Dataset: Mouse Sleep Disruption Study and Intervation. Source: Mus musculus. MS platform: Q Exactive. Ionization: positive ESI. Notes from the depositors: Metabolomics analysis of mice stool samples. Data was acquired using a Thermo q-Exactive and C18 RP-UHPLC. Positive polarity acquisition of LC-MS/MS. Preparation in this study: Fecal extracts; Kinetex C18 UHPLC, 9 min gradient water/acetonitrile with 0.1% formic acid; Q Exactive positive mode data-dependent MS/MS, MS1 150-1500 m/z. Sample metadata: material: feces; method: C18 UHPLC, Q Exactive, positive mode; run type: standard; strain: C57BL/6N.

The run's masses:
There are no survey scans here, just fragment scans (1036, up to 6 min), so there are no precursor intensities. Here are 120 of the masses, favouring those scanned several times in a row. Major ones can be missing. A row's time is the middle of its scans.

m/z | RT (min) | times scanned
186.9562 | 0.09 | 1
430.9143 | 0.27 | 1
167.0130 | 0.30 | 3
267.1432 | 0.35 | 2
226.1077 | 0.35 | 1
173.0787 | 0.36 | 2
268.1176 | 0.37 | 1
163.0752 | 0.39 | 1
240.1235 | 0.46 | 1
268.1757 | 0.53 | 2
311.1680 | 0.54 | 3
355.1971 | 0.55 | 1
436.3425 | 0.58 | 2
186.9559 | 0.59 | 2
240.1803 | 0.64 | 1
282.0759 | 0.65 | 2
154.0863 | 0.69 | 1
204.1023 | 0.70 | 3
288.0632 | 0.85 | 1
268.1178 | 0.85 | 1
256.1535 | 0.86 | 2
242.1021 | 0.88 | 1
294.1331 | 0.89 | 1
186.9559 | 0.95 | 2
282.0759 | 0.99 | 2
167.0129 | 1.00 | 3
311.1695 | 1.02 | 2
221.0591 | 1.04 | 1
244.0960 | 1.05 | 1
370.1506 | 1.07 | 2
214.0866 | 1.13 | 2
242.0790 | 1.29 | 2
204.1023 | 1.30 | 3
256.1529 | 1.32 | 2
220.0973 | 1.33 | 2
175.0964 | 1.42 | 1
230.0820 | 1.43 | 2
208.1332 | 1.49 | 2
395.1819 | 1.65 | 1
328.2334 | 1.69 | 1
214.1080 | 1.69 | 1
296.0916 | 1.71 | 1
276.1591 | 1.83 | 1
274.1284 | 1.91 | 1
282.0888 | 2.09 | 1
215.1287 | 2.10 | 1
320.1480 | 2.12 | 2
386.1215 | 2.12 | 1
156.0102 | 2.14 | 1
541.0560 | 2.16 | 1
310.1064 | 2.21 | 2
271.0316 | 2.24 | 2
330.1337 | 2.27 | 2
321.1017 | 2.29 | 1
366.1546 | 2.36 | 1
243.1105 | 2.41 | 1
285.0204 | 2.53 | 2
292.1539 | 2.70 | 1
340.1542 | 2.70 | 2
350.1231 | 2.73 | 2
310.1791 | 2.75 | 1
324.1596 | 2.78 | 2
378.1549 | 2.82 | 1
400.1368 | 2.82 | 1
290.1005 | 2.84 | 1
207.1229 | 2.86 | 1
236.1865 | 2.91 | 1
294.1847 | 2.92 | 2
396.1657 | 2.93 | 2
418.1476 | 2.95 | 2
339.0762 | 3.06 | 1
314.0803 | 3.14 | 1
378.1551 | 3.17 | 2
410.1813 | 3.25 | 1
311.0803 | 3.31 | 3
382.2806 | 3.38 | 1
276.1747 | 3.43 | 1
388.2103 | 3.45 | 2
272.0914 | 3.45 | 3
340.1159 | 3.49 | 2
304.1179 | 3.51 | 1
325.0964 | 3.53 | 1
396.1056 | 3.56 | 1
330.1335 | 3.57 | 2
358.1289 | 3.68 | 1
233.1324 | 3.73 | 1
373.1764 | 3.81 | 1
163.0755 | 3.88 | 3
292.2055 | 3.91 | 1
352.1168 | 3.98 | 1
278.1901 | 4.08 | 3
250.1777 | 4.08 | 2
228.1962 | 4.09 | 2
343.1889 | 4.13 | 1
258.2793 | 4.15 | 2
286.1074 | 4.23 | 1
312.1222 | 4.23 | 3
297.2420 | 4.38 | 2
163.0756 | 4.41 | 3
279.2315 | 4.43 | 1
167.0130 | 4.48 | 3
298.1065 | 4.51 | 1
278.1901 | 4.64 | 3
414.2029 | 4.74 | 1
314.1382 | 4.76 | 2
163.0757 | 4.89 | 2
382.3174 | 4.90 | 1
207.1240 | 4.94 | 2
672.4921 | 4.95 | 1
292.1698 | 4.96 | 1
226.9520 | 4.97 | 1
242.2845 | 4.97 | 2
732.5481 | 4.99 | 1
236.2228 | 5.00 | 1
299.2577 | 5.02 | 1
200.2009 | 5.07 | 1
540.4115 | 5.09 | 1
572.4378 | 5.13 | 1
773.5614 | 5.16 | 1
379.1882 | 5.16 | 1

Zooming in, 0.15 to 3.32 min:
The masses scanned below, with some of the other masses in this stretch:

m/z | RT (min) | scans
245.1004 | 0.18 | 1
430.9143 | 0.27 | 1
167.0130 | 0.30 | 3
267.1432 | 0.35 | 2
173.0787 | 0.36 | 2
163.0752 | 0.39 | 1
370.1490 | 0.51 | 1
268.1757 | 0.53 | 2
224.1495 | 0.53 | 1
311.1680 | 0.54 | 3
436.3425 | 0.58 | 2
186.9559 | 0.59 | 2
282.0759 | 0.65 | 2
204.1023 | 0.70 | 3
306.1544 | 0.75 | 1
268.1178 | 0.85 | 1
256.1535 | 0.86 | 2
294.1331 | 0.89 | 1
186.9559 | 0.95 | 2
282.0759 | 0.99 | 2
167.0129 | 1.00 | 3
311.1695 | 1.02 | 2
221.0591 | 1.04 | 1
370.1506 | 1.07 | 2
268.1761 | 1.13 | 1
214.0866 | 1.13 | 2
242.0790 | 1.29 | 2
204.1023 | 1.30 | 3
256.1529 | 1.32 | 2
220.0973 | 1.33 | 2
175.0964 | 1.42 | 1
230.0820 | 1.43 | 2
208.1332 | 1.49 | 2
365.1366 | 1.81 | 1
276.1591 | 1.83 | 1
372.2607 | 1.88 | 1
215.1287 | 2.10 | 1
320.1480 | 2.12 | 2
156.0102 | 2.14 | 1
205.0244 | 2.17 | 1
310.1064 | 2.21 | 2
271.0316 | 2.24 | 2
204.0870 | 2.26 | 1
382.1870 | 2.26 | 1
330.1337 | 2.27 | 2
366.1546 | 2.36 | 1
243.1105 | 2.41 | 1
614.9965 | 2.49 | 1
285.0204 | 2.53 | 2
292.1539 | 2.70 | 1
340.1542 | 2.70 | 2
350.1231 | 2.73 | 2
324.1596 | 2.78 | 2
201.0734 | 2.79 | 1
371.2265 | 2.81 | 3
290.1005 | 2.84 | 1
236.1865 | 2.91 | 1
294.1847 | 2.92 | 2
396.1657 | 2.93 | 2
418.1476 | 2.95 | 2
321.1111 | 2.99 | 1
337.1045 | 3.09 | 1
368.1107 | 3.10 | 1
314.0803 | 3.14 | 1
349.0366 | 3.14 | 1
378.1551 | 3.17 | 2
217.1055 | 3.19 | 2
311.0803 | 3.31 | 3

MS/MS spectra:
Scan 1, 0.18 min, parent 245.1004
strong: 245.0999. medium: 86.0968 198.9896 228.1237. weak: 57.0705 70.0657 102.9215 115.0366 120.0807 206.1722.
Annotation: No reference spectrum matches. No formula scored well. By mass alone: 120.0807 C8H10N+, 86.0968 C5H12N+, 70.0657 C4H8N+, 57.0705 C4H9+. Commonly read as 120.0807 (phenylalanine immonium), 86.0968 (leucine or isoleucine immonium), though other structures fit.

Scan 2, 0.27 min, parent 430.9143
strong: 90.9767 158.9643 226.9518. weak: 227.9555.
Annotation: Reads as salt cluster ion.

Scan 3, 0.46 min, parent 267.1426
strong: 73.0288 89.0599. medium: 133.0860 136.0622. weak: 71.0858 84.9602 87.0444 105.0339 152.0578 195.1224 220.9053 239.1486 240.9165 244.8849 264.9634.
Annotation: Ion C11H23O7+, likely [M+H]+ of C11H22O7; structure open. This scan alone may not settle the call.
Chance of each structure for C11H22O7 [M+H]+:
  O=COCCOCCOCCOCCOCCO (in silico) (0.16)
  not listed (0.84)
Fragment ions:
  m/z 239.1486 C10H23O6+ (loss of CO)
  m/z 195.1224 C8H19O5+ (loss of C3H4O2)
  m/z 133.0860 C6H13O3+
  m/z 105.0339 C7H5O+
  m/z 89.0599 C4H9O2+
  m/z 87.0444 C4H7O2+
  m/z 73.0288 C3H5O2+
  m/z 71.0858 C5H11+

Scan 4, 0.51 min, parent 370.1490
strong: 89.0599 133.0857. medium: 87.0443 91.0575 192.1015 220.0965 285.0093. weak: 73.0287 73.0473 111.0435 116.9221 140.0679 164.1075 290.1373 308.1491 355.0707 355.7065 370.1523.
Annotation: Ion formula probably C17H24NO8+.
Fragment ions:
  m/z 370.1523 C17H24NO8+ (precursor)
  m/z 308.1491 C16H22NO5+ (loss of CH2O3)
  m/z 290.1373 C16H20NO4+ (loss of CH4O4)
  m/z 220.0965 C12H14NO3+
  m/z 192.1015 C11H14NO2+
  m/z 164.1075 C10H14NO+
  m/z 133.0857 C6H13O3+
  m/z 111.0435 C6H7O2+
  m/z 89.0599 C4H9O2+
  m/z 87.0443 C4H7O2+
  m/z 73.0287 C3H5O2+

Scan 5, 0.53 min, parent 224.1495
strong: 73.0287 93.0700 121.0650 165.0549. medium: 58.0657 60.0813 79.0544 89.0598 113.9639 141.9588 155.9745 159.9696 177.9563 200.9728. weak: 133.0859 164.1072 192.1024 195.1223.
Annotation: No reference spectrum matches. No formula scored well. Mass differences fit C3H9NO2 to 133.0859. By mass alone: 89.0598 C4H9O2+, 60.0813 C3H10N+, 58.0657 C3H8N+. Commonly read as 89.0598 (polyethylene glycol unit), though other structures fit.

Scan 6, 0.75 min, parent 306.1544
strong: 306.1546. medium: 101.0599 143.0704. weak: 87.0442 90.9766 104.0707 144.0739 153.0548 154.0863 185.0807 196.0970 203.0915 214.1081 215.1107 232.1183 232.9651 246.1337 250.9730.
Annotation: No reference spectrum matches. Ranked ion formulas (unconfirmed): C13H24NO7+, score 0.45. By mass alone: 87.0442 C4H7O2+.

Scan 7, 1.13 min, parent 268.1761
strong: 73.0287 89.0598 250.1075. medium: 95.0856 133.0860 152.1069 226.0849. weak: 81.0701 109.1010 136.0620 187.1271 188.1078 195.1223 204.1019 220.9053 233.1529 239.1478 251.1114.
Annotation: Ion formula probably C11H26NO6+.
Fragment ions:
  m/z 239.1478 C10H23O6+ (loss of CH3N)
  m/z 195.1223 C8H19O5+ (loss of C3H7NO)
  m/z 152.1069 C9H14NO+
  m/z 133.0860 C6H13O3+
  m/z 109.1010 C8H13+
  m/z 95.0856 C7H11+
  m/z 89.0598 C4H9O2+
  m/z 81.0701 C6H9+
  m/z 73.0287 C3H5O2+

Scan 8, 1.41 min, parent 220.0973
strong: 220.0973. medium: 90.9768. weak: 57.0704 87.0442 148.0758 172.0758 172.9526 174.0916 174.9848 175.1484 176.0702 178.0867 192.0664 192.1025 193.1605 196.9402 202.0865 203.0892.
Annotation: Ion formula probably C12H14NO3+.
Fragment ions:
  m/z 220.0973 C12H14NO3+ (precursor)
  m/z 202.0865 C12H12NO2+ (loss of H2O)
  m/z 192.1025 C11H14NO2+ (loss of CO)
  m/z 192.0664 C10H10NO3+ (loss of C2H4)
  m/z 178.0867 C10H12NO2+ (loss of C2H2O)
  m/z 176.0702 C10H10NO2+ (loss of C2H4O)
  m/z 174.0916 C11H12NO+ (loss of CH2O2)
  m/z 172.0758 C11H10NO+ (loss of CH4O2)
  m/z 148.0758 C9H10NO+ (loss of C3H4O2)
  m/z 87.0442 C4H7O2+

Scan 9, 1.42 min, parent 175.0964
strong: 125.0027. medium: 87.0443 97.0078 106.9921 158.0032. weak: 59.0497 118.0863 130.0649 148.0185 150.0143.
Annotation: Ion C8H15O4+, likely [M+H]+ of C8H14O4; structure open. Some main peaks are unassigned, so the spectrum may be mixed.

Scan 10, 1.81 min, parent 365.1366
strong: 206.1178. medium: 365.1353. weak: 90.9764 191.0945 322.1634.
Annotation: Ion formula probably C20H22NaO5+. This scan alone may not settle the call. Some main peaks are unassigned, so the spectrum may be mixed.

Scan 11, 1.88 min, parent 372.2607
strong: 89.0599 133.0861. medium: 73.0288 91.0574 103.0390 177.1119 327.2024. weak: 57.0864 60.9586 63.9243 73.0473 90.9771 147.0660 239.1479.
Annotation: Ion C16H38NO8+, likely [M+NH4]+ of C16H34O8; structure open.
Fragment ions:
  m/z 327.2024 C14H31O8+ (loss of C2H7N)
  m/z 239.1479 C10H23O6+
  m/z 177.1119 C8H17O4+
  m/z 147.0660 C6H11O4+
  m/z 133.0861 C6H13O3+
  m/z 103.0390 C4H7O3+
  m/z 89.0599 C4H9O2+
  m/z 73.0288 C3H5O2+

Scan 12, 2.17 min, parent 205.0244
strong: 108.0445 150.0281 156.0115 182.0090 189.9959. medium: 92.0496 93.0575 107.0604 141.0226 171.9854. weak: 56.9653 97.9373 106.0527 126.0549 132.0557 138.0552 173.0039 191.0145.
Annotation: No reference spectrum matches. No formula scored well.

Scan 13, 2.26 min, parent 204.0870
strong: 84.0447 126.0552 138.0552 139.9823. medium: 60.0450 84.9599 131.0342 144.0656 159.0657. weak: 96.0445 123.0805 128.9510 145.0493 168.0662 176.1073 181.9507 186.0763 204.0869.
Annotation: Tentatively N-acetylglucosamine, CC(=O)NC1C(O)OC(CO)C(O)C1O or a related isomer (C8H15NO6, [M+H-H2O]+).
Chance of each structure for C8H15NO6 [M+H-H2O]+:
  N-acetylglucosamine, CC(=O)NC1C(O)OC(CO)C(O)C1O (0.25)
  N-Acetyl-D-Mannosamine, CC(=O)NC(C=O)C(O)C(O)C(O)CO (0.06)
  not listed (0.69)
Fragment ions:
  m/z 204.0869 C8H14NO5+ (precursor)
  m/z 186.0763 C8H12NO4+ (loss of H2O)
  m/z 168.0662 C8H10NO3+ (loss of 2 H2O)
  m/z 159.0657 C7H11O4+ (loss of CH3NO)
  m/z 145.0493 C6H9O4+ (loss of C2H5NO)
  m/z 144.0656 C6H10NO3+ (loss of C2H4O2)
  m/z 138.0552 C7H8NO2+
  m/z 131.0342 C5H7O4+ (loss of C3H7NO)
  m/z 126.0552 C6H8NO2+ (loss of C2H6O3)
  m/z 96.0445 C5H6NO+
  m/z 84.0447 C4H6NO+
  m/z 60.0450 C2H6NO+

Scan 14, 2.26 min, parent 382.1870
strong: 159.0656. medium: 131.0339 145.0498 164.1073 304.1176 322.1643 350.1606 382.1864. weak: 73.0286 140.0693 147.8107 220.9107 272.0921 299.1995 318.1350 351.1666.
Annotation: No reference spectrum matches. Ranked ion formulas (unconfirmed): C19H28NO7+, score 0.40. Mass differences fit CH4O to 350.1606.

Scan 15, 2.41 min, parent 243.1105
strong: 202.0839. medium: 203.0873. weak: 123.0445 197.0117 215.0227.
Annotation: Ion formula probably C12H14F3N2+.
Fragment ions:
  m/z 202.0839 C10H11F3N+ (loss of C2H3N)

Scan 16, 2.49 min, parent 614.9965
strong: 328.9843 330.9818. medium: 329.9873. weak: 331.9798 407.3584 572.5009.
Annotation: Reads as inorganic or metal-containing ion.

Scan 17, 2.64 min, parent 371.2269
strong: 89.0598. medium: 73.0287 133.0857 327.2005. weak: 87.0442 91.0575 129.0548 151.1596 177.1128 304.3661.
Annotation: Likely Octaethylene glycol, OCCOCCOCCOCCOCCOCCOCCOCCO (C16H34O9, [M+H]+). Likely class: Organooxygen compounds.
Chance of each structure for C16H34O9 [M+H]+:
  Octaethylene glycol, OCCOCCOCCOCCOCCOCCOCCOCCO (0.89)
  not listed (0.11)
Fragment ions:
  m/z 327.2005 C14H31O8+ (loss of C2H4O)
  m/z 177.1128 C8H17O4+ from *CCOCCOCCOCCO
  m/z 133.0857 C6H13O3+ from *CCOCCOCCO
  m/z 129.0548 C6H9O3+
  m/z 89.0598 C4H9O2+ from *CCOCCO
  m/z 87.0442 C4H7O2+
  m/z 73.0287 C3H5O2+

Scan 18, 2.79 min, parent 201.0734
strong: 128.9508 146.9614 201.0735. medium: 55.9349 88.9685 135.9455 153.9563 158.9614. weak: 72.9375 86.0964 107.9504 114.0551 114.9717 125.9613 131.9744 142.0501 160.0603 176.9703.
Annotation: Reads as inorganic or metal-containing ion.

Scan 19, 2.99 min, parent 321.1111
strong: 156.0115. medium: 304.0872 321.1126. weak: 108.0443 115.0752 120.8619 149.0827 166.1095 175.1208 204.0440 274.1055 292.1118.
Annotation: Ion C13H17N6O2S+, likely [M+H]+ of C13H16N6O2S; structure open. Likely class: Benzene and substituted derivatives.
Chance of each structure for C13H16N6O2S [M+H]+:
  Cc1cc(C)nc(NC(N)=NS(=O)(=O)c2ccc(N)cc2)n1 (in silico) (0.23)
  not listed (0.77)
Fragment ions:
  m/z 321.1126 C13H17N6O2S+ (precursor)
  m/z 304.0872 C13H14N5O2S+ (loss of NH3)
  m/z 166.1095 C7H12N5+
  m/z 156.0115 C6H6NO2S+
  m/z 149.0827 C7H9N4+
  m/z 115.0752 C6H11O2+
  m/z 108.0443 C6H6NO+

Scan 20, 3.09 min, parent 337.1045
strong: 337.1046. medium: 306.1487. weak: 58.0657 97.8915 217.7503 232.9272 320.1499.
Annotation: The ion is C18H18NaO5+. Another ion of the same compound would help confirm this.

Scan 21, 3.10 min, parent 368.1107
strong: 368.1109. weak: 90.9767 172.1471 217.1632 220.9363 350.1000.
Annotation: Ion formula probably C18H19NNaO6+. This scan alone may not settle the call.
Fragment ions:
  m/z 368.1109 C18H19NNaO6+ (precursor)
  m/z 350.1000 C18H17NNaO5+ (loss of H2O)

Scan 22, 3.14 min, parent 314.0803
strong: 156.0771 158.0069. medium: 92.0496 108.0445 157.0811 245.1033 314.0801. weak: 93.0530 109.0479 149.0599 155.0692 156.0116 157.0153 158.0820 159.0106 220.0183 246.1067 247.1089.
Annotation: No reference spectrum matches. Ranked ion formulas (unconfirmed): C12H16N3O5S+, score 0.44. By mass alone: 158.0820 C7H12NO3+, 92.0496 C6H6N+.

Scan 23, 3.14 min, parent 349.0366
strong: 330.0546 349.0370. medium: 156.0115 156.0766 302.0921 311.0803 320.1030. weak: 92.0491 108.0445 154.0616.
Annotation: Ion formula probably C12H14KN4O4S+. Some main peaks are unassigned, so the spectrum may be mixed.

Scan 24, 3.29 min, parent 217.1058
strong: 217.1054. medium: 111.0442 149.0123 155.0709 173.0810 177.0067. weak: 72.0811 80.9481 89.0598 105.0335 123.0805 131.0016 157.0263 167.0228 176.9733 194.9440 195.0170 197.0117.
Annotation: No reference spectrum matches. No formula scored well. By mass alone: 155.0709 C8H11O3+, 89.0598 C4H9O2+, 72.0811 C4H10N+.

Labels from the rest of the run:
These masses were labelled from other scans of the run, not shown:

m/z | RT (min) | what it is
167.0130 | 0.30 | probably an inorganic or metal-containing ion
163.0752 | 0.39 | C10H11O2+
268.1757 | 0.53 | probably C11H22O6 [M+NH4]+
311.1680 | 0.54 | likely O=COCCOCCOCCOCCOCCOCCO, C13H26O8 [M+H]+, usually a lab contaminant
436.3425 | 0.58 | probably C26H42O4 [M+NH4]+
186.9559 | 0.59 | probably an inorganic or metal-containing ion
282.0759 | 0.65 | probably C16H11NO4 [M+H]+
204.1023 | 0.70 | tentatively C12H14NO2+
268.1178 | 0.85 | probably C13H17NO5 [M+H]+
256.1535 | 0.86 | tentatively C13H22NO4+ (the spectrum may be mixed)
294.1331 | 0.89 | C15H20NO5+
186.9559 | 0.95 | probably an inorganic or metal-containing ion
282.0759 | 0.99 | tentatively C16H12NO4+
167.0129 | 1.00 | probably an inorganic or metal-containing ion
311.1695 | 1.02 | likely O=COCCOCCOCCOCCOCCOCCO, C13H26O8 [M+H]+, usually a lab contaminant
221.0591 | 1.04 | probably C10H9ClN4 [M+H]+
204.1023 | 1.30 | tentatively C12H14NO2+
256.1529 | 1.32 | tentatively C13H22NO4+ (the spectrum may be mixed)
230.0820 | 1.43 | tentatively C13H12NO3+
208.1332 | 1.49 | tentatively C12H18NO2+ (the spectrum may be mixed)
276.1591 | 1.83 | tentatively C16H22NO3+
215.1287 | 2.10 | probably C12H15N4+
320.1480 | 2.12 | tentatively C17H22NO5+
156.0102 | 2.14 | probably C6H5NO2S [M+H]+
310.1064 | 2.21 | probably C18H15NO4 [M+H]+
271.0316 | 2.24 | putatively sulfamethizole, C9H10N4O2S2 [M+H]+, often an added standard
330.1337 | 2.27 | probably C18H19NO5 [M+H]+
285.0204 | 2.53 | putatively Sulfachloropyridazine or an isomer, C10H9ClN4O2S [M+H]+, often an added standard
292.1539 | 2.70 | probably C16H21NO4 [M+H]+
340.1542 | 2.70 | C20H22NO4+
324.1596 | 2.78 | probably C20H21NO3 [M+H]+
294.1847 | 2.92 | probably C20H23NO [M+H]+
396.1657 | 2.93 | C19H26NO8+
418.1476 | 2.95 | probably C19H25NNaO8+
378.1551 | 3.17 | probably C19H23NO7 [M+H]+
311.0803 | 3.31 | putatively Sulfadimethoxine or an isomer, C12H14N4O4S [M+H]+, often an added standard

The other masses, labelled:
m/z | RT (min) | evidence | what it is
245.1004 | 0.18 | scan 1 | unlabelled
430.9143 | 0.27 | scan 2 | probably a salt cluster ion
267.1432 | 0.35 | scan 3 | probably C11H22O7 [M+H]+
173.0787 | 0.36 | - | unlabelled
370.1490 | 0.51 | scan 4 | tentatively C17H24NO8+
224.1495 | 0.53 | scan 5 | unlabelled
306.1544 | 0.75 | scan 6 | unlabelled
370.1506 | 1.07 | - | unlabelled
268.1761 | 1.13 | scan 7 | tentatively C11H26NO6+
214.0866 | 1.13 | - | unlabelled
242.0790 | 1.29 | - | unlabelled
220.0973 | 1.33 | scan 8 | tentatively C12H14NO3+
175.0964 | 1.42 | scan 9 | probably C8H14O4 [M+H]+ (the spectrum may be mixed)
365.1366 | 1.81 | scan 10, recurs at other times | tentatively C20H22NaO5+ (the spectrum may be mixed) (perhaps background, or a peak's tail)
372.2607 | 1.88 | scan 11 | probably C16H34O8 [M+NH4]+
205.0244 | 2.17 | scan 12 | unlabelled
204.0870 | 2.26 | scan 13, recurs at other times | tentatively N-acetylglucosamine or an isomer, C8H15NO6 [M+H-H2O]+ (perhaps background, or a peak's tail)
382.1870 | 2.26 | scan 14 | unlabelled
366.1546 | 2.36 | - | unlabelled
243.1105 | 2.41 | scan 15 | tentatively C12H14F3N2+
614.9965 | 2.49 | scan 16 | probably an inorganic or metal-containing ion
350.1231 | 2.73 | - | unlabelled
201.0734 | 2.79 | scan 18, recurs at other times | probably an inorganic or metal-containing ion (perhaps background, or a peak's tail)
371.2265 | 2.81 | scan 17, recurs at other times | likely Octaethylene glycol, C16H34O9 [M+H]+, usually a lab contaminant (perhaps background, or a peak's tail)
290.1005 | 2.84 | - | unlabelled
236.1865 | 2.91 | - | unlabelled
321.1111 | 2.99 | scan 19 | probably C13H16N6O2S [M+H]+
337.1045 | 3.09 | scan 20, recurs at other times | probably C18H18NaO5+ (perhaps background, or a peak's tail)
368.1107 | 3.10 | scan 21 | tentatively C18H19NNaO6+
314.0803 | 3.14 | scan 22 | unlabelled
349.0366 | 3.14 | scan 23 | tentatively C12H14KN4O4S+ (the spectrum may be mixed)
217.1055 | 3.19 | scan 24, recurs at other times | unlabelled (perhaps background, or a peak's tail)